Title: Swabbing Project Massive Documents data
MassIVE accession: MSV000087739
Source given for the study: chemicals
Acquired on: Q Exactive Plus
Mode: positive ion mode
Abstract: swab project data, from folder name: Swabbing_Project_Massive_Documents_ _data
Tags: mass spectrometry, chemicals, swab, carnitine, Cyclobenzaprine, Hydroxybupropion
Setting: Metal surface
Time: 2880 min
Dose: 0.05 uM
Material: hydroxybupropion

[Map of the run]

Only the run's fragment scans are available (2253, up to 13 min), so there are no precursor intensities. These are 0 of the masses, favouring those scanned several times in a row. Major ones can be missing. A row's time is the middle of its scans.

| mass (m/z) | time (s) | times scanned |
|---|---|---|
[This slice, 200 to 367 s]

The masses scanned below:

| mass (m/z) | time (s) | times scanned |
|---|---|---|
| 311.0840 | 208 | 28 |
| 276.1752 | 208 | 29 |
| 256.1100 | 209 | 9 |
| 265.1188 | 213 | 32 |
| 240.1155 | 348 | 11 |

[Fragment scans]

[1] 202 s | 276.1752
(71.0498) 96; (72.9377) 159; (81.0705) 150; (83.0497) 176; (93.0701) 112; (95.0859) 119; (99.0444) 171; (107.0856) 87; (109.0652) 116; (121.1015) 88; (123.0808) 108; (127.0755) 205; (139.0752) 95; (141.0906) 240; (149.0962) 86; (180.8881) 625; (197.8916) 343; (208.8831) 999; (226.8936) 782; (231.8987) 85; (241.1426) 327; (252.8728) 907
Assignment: Small ions: 95.0859 C7H11+, 93.0701 C7H9+, 83.0497 C5H7O+, 81.0705 C6H9+, 71.0498 C4H7O+. Formula: undetermined. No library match.

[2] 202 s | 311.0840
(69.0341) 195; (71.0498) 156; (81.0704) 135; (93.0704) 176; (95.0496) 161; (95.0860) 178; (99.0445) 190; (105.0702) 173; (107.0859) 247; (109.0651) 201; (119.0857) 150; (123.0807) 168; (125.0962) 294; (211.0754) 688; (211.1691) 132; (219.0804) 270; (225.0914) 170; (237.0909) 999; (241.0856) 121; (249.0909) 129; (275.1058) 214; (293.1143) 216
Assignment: Neutral losses: HCl to 275.1058. Small ions: 107.0859 C8H11+, 105.0702 C8H9+, 95.0860 C7H11+, 93.0704 C7H9+, 69.0341 C4H5O+. Tentative formulas, best first: C19H16ClO2+ 0.41; C18H16O3P+ 0.36. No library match.

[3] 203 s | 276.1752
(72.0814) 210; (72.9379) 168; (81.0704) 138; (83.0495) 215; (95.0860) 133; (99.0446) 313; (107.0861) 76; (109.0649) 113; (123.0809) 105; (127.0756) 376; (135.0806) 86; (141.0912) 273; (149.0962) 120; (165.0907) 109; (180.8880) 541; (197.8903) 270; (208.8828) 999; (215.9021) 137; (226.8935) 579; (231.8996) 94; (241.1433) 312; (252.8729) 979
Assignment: Small ions: 99.0446 C5H7O2+, 95.0860 C7H11+, 81.0704 C6H9+, 72.0814 C4H10N+. Formula: undetermined. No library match.

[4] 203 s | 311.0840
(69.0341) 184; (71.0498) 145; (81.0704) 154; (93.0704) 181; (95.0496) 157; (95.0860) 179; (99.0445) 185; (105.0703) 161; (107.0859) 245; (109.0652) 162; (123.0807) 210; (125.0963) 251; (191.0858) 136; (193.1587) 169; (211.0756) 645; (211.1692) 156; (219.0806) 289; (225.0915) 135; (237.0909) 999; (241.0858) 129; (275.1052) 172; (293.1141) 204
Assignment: Small ions: 107.0859 C8H11+, 105.0703 C8H9+, 95.0860 C7H11+, 93.0704 C7H9+, 69.0341 C4H5O+. Tentative formulas, best first: C19H16ClO2+ 0.37; C18H16O3P+ 0.37. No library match.

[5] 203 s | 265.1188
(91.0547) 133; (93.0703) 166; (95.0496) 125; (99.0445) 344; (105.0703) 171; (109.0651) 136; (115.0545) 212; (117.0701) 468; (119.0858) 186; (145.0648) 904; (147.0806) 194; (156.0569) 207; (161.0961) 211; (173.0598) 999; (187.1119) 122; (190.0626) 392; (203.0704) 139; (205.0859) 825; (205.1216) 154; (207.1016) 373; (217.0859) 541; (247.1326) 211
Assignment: Tentative composition C13H17N2O4+.

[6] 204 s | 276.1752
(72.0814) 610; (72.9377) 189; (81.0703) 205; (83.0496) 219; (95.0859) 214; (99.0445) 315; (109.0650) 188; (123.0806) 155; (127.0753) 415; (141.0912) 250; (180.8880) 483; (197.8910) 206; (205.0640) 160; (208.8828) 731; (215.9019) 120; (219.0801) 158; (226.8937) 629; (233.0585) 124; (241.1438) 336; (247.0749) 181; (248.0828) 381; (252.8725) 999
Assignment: Small ions: 95.0859 C7H11+, 81.0703 C6H9+, 72.0814 C4H10N+. Formula: undetermined. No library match.

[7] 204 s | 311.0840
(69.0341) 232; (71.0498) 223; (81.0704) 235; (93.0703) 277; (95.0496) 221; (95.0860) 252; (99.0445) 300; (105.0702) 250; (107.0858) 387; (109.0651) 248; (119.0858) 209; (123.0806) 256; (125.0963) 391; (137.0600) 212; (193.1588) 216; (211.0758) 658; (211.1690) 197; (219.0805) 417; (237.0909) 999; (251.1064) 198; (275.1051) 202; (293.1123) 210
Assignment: Small ions: 107.0858 C8H11+, 105.0702 C8H9+, 95.0860 C7H11+, 93.0703 C7H9+, 81.0704 C6H9+. Tentative formulas, best first: C19H16ClO2+ 0.42; C18H16O3P+ 0.39. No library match.

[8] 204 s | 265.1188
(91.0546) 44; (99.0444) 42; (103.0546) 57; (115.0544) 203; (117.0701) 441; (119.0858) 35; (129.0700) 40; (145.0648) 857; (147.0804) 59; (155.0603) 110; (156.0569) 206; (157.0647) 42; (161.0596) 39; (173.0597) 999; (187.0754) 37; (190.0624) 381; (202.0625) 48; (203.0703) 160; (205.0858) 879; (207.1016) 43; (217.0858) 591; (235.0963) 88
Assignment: Ion C13H17N2O4+, likely [M+H]+ of C13H16N2O4; structure open.

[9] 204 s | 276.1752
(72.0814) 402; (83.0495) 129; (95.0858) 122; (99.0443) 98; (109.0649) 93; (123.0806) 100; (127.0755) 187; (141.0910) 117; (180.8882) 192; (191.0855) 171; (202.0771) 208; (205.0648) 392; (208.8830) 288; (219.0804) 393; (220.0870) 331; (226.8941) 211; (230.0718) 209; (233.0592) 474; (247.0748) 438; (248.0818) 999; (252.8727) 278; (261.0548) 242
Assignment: Small ions: 95.0858 C7H11+, 72.0814 C4H10N+. Formula: undetermined. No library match.

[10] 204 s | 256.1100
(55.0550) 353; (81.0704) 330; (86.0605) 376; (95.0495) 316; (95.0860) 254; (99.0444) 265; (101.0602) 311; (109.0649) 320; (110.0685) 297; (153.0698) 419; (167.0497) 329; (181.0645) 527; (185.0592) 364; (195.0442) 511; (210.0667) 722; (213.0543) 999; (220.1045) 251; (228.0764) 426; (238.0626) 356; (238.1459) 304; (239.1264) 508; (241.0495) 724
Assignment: Neutral losses: C2H6O to 210.0667. Ion C13H19ClNO2+, likely [M+H]+ of C13H18ClNO2; structure open. This scan alone may not settle the call.
Candidates for C13H18ClNO2 [M+H]+, with the chance of each:
- hydroxybupropion, CC(NC(C)(C)CO)C(=O)c1cccc(Cl)c1 10%
- Radafaxine, CC1NC(C)(C)COC1(O)c1cccc(Cl)c1 9%
- not listed 81%

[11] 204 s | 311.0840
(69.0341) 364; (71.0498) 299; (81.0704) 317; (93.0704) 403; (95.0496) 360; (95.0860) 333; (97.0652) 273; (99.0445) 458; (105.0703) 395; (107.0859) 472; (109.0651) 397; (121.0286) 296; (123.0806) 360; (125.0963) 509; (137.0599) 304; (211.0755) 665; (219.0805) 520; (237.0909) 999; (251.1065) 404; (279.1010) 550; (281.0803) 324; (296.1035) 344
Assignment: Small ions: 107.0859 C8H11+, 105.0703 C8H9+, 95.0860 C7H11+, 93.0704 C7H9+, 69.0341 C4H5O+. Tentative formulas, best first: C18H16O3P+ 0.44. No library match.

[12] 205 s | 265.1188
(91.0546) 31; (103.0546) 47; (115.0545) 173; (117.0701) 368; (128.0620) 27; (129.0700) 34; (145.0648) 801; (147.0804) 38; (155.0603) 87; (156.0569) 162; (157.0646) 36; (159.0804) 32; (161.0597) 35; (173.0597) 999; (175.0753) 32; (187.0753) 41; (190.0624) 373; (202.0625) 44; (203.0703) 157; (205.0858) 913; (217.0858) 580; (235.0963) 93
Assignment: Ion C13H17N2O4+, likely [M+H]+ of C13H16N2O4; structure open.

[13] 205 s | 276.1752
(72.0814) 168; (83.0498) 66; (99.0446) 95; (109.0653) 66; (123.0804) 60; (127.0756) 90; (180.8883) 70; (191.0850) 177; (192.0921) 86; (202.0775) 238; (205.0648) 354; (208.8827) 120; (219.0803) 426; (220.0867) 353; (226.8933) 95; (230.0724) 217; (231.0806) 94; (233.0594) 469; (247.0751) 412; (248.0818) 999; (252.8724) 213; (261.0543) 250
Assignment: Small ions: 83.0498 C5H7O+, 72.0814 C4H10N+. Formula: undetermined. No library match.

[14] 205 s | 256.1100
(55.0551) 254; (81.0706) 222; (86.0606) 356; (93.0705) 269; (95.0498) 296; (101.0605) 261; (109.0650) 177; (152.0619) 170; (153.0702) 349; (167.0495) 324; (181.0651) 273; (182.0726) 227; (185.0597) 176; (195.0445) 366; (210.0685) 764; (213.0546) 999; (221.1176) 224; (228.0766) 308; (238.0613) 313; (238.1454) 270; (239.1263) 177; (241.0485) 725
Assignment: Neutral losses: C2H6O to 210.0685. Ion C13H19ClNO2+, likely [M+H]+ of C13H18ClNO2; structure open. This scan alone may not settle the call.
Candidates for C13H18ClNO2 [M+H]+, with the chance of each:
- hydroxybupropion, CC(NC(C)(C)CO)C(=O)c1cccc(Cl)c1 9%
- Radafaxine, CC1NC(C)(C)COC1(O)c1cccc(Cl)c1 8%
- not listed 83%

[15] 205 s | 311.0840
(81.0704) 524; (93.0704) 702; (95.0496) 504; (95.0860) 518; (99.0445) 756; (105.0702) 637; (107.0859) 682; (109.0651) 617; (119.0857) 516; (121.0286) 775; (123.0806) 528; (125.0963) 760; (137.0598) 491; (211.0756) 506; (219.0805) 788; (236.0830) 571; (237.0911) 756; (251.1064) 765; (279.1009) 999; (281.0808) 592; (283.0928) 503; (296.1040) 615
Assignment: Reads as metal adduct ion.

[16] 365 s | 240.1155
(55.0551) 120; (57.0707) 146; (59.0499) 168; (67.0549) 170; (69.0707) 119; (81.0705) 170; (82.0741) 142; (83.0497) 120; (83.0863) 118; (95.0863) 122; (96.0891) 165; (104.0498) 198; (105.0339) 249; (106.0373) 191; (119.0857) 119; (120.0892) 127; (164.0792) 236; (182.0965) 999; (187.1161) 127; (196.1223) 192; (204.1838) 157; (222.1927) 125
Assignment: Small ions: 104.0498 C7H6N+, 81.0705 C6H9+, 67.0549 C5H7+, 59.0499 C3H7O+, 57.0707 C4H9+. Formula: undetermined. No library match.

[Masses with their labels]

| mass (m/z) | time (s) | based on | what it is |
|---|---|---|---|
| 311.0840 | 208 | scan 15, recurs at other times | probably a metal adduct ion (perhaps background, or a peak's tail) |
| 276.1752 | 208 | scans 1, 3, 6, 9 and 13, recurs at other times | no label (perhaps background, or a peak's tail) |
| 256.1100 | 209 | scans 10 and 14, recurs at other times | probably C13H18ClNO2 [M+H]+ (perhaps background, or a peak's tail) |
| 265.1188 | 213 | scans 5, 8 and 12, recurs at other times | probably C13H16N2O4 [M+H]+ (perhaps background, or a peak's tail) |
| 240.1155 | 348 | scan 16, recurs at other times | no label (perhaps background, or a peak's tail) |